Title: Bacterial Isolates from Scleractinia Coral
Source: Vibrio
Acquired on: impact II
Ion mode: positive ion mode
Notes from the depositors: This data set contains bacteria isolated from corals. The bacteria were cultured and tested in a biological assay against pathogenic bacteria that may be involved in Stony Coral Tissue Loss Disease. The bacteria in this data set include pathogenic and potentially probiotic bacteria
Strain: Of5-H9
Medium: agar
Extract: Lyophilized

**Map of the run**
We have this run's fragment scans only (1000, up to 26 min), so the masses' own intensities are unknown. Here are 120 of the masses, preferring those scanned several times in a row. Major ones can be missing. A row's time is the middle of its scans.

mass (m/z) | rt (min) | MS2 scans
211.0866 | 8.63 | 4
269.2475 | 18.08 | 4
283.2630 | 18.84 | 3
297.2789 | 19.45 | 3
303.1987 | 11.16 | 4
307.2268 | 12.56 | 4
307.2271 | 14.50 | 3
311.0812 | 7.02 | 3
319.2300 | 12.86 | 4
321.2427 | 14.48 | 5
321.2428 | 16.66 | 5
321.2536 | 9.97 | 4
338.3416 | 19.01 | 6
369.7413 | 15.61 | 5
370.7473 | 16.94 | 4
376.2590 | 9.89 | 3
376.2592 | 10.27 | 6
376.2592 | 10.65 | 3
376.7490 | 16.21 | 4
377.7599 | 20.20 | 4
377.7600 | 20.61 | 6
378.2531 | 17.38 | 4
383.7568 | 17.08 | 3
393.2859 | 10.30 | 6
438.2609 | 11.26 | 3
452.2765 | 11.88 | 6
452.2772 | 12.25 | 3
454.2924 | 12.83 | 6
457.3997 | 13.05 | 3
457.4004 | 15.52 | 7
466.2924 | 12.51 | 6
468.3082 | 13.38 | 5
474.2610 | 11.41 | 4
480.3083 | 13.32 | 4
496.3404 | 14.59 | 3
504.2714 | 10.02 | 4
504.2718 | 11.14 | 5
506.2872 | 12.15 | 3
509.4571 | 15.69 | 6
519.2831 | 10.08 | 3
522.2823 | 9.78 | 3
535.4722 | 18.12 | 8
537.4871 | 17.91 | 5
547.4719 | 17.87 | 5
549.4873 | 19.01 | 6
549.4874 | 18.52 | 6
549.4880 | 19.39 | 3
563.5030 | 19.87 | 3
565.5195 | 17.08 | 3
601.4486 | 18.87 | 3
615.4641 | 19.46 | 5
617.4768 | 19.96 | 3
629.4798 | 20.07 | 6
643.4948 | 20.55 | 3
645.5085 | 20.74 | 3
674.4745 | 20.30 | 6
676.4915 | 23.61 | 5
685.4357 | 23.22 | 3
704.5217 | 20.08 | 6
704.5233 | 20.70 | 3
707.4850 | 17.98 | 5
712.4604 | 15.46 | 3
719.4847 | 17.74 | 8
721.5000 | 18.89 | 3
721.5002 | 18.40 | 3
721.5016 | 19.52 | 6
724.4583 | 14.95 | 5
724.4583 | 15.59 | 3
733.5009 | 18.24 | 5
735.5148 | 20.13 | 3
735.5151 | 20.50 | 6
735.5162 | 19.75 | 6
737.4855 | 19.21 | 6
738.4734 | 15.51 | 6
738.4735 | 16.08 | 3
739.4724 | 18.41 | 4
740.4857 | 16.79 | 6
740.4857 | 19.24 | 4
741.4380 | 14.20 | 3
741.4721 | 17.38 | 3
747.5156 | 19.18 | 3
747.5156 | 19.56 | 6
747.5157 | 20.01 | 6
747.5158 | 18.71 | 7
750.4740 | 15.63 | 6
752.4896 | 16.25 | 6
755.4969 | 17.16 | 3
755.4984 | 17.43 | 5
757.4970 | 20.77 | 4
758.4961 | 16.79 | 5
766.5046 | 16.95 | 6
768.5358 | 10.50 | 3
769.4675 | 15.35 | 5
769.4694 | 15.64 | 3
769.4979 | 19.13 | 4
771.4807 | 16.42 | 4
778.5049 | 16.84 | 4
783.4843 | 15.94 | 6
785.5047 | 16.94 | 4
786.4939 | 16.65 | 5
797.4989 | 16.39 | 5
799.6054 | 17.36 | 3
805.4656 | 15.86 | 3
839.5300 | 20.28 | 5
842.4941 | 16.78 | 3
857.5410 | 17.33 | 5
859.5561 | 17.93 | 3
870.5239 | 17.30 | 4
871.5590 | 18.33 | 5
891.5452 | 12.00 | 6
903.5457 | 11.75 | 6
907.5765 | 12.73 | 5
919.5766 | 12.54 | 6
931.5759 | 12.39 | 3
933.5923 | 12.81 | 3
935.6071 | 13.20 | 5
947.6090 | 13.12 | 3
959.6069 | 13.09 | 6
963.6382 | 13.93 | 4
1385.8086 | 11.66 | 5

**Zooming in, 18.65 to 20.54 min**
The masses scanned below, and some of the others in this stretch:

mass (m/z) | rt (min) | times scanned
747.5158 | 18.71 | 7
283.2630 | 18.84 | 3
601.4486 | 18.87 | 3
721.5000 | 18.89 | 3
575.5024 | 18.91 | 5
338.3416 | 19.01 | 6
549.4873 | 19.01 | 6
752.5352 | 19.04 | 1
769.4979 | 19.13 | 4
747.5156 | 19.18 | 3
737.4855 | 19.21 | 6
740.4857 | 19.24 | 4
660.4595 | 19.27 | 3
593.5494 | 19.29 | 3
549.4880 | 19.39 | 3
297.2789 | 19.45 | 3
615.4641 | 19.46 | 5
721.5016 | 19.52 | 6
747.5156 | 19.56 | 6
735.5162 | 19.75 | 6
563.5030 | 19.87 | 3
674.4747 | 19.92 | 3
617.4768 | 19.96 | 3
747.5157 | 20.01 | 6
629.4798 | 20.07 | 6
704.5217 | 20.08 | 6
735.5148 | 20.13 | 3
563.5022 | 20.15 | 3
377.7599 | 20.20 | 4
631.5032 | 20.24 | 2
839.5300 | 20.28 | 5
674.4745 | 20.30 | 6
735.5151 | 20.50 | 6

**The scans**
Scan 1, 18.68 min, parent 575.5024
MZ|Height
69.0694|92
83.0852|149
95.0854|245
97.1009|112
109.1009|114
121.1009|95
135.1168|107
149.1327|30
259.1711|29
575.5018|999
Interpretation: Ion formula C37H67O4+; adduct and structure open. Estimated probability 0.99.
Fragment ions:
  69.0694 C5H9+
  83.0852 C6H11+
  95.0854 C7H11+
  97.1009 C7H13+
  109.1009 C8H13+
  135.1168 C10H15+
  149.1327 C11H17+
  575.5018 C37H67O4+ precursor

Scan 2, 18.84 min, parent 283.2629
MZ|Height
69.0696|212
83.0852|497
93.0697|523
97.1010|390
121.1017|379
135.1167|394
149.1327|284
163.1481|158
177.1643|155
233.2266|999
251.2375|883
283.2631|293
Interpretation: Ion formula C18H35O2+; adduct and structure open. Estimated probability 1.00. Likely class: Fatty Acyls.
Fragment ions:
  69.0696 C5H9+
  83.0852 C6H11+
  93.0697 C7H9+
  97.1010 C7H13+
  135.1167 C10H15+
  149.1327 C11H17+
  233.2266 C17H29+
  251.2375 C17H31O+ loss of CH4O
  283.2631 C18H35O2+ precursor

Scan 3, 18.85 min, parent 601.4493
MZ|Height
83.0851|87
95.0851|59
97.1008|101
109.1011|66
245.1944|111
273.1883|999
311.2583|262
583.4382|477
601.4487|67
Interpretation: Losses from the precursor: H2O to 583.4382. By mass alone: 109.1011 C8H13+, 97.1008 C7H13+, 95.0851 C7H11+, 83.0851 C6H11+. Candidate ion formulas, none certain: C34H65O6S+ 0.32. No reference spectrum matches.

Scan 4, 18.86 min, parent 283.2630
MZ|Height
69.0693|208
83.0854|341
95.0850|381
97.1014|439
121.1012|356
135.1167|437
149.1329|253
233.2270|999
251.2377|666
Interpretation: Ion formula C18H35O2+; adduct and structure open. Estimated probability 1.00. Likely class: Fatty Acyls.
Fragment ions:
  69.0693 C5H9+
  83.0854 C6H11+
  95.0850 C7H11+
  97.1014 C7H13+
  135.1167 C10H15+
  149.1329 C11H17+
  233.2270 C17H29+
  251.2377 C17H31O+ loss of CH4O

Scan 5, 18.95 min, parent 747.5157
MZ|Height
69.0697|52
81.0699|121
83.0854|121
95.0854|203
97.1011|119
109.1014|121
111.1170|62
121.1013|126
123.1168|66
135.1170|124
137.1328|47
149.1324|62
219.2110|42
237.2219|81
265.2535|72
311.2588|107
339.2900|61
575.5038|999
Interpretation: Tentative composition C40H76O10P+.
Fragment ions:
  69.0697 C5H9+
  81.0699 C6H9+
  83.0854 C6H11+
  95.0854 C7H11+
  97.1011 C7H13+
  109.1014 C8H13+
  111.1170 C8H15+
  123.1168 C9H15+
  135.1170 C10H15+
  137.1328 C10H17+
  149.1324 C11H17+
  219.2110 C16H27+
  237.2219 C16H29O+
  265.2535 C18H33O+
  311.2588 C19H35O3+
  339.2900 C21H39O3+
  575.5038 C37H67O4+

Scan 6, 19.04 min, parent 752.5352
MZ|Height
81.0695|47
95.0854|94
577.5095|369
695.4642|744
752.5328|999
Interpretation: Tentative composition C44H76NNaO5P+. Estimated probability 0.71.
Fragment ions:
  81.0695 C6H9+
  95.0854 C7H11+
  695.4642 C40H67NNaO5P+•
  752.5328 C44H76NNaO5P+ precursor

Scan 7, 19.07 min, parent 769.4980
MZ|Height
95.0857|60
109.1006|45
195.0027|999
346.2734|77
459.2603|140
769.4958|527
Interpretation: Ion C40H75NaO10P+, likely [M+Na]+ of C40H75O10P; structure open. Estimated probability 0.82. Likely class: Glycerophospholipids.
Fragment ions:
  95.0857 C7H11+
  109.1006 C8H13+
  195.0027 C3H9NaO6P+
  769.4958 C40H75NaO10P+ precursor

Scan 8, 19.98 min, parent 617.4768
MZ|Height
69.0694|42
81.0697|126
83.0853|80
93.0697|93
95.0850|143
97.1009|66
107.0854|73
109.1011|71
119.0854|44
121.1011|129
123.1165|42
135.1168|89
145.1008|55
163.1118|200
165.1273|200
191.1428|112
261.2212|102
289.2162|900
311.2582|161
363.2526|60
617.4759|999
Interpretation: Level 4: C38H64O6 | [M+H]+.
Fragment ions:
  69.0694 C5H9+
  81.0697 C6H9+
  83.0853 C6H11+
  93.0697 C7H9+
  95.0850 C7H11+
  97.1009 C7H13+
  107.0854 C8H11+
  109.1011 C8H13+
  119.0854 C9H11+
  123.1165 C9H15+
  135.1168 C10H15+
  145.1008 C11H13+
  163.1118 C11H15O+
  165.1273 C11H17O+
  191.1428 C13H19O+
  261.2212 C18H29O+
  289.2162 C19H29O2+
  311.2582 C19H35O3+
  363.2526 C22H35O4+
  617.4759 C38H65O6+ precursor

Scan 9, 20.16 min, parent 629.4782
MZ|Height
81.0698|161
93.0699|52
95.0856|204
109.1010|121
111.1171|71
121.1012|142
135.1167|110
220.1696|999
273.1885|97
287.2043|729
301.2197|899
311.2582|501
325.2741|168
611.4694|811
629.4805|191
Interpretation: Tentative composition C36H69O6S+. Estimated probability 0.60.
Fragment ions:
  81.0698 C6H9+
  93.0699 C7H9+
  95.0856 C7H11+
  109.1010 C8H13+
  111.1171 C8H15+
  135.1167 C10H15+
  273.1885 C15H29O2S+
  287.2043 C16H31O2S+
  301.2197 C17H33O2S+
  311.2582 C19H35O3+
  325.2741 C20H37O3+
  611.4694 C36H67O5S+ loss of H2O
  629.4805 C36H69O6S+ precursor
Chance of each structure for C36H68O6S [M+H]+:
  CCCCCCCCCCCCCCC(=O)OC(CO)COC(=O)CCCCCCCCCCCCCCCSC(C)=O: 29%
  CCCCCCCCCCCCCCCC(=O)OC(CO)COC(=O)CCCCCCCCCCCCCCSC(C)=O: 8%
  something else: 63%

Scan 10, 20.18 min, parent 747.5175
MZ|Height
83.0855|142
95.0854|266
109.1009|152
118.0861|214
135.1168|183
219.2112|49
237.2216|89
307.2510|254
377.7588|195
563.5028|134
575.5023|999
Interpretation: Tentative composition C40H76O10P+. Estimated probability 0.60.
Fragment ions:
  83.0855 C6H11+
  95.0854 C7H11+
  109.1009 C8H13+
  135.1168 C10H15+
  219.2112 C16H27+
  237.2216 C16H29O+
  563.5028 C36H67O4+
  575.5023 C37H67O4+

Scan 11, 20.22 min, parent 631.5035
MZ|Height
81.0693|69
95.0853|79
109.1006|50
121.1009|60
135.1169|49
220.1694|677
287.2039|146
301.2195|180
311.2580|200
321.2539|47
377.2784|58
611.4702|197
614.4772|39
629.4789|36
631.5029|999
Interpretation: By mass alone: 135.1169 C10H15+, 109.1006 C8H13+, 95.0853 C7H11+, 81.0693 C6H9+. No confident formula. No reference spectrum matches.

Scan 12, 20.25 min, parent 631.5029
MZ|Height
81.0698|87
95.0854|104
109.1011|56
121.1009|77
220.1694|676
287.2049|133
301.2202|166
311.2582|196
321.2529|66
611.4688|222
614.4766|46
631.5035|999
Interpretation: By mass alone: 109.1011 C8H13+, 95.0854 C7H11+, 81.0698 C6H9+. No confident formula. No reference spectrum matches.

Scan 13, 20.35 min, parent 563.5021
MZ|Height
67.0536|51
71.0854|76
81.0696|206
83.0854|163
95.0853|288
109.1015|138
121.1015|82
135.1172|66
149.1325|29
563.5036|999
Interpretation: Tentative composition C36H67O4+. Estimated probability 0.63.
Fragment ions:
  67.0536 C5H7+
  71.0854 C5H11+
  81.0696 C6H9+
  83.0854 C6H11+
  95.0853 C7H11+
  109.1015 C8H13+
  135.1172 C10H15+
  149.1325 C11H17+
  563.5036 C36H67O4+ precursor

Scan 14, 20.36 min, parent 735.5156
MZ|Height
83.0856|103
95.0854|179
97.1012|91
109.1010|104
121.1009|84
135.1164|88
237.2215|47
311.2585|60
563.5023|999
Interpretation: Tentative composition C39H76O10P+. Estimated probability 0.69. Likely class: Glycerophospholipids.
Fragment ions:
  83.0856 C6H11+
  95.0854 C7H11+
  97.1012 C7H13+
  109.1010 C8H13+
  135.1164 C10H15+
  237.2215 C16H29O+
  311.2585 C19H35O3+
  563.5023 C36H67O4+

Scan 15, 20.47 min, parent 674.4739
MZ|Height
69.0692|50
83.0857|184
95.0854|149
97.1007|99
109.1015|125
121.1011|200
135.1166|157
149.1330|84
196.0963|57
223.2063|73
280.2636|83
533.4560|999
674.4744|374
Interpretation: Level 3: PE 31:2 | C36H68NO8P | [M+H]+. Only the total of carbons and double bonds is known.
Fragment ions:
  69.0692 C5H9+
  83.0857 C6H11+
  95.0854 C7H11+
  97.1007 C7H13+
  109.1015 C8H13+
  135.1166 C10H15+
  149.1330 C11H17+
  196.0963 C10H14NO3+
  223.2063 C15H27O+
  280.2636 C18H34NO+
  533.4560 C34H61O4+
  674.4744 C36H69NO8P+ precursor

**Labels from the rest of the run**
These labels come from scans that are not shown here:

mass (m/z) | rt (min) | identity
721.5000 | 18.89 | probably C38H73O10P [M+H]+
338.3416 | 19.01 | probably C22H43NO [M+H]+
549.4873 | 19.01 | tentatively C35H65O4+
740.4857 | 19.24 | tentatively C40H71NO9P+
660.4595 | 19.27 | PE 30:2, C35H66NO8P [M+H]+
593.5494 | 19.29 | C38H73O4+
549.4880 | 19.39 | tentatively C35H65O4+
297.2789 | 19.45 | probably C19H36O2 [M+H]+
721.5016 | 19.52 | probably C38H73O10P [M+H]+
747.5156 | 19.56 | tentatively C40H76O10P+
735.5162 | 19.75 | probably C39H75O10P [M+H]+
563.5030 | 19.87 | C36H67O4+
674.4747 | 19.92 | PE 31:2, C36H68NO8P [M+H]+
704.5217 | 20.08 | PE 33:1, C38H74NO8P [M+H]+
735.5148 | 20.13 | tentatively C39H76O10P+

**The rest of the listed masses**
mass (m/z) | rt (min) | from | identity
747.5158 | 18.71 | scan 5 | tentatively C40H76O10P+
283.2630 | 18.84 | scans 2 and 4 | C18H35O2+
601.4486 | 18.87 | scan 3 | unknown
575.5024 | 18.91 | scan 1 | C37H67O4+
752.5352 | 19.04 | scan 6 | tentatively C44H76NNaO5P+
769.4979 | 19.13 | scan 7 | probably C40H75O10P [M+Na]+
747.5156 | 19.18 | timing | probably [M+H]+ of the molecule that gives 769.4979 (C40H75O10P)
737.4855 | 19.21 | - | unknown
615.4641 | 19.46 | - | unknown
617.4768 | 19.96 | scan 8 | probably C38H64O6 [M+H]+
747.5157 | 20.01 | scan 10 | tentatively C40H76O10P+
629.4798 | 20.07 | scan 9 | tentatively C36H69O6S+
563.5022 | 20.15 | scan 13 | tentatively C36H67O4+
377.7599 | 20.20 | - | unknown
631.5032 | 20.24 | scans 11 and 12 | unknown
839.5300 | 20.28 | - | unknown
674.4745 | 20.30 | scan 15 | PE 31:2, C36H68NO8P [M+H]+
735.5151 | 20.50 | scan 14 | tentatively C39H76O10P+

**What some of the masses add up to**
- At 19.13 min, 2 masses probably come from one molecule, C40H75O10P: 769.4979 [M+Na]+ and 747.5156 [M+H]+.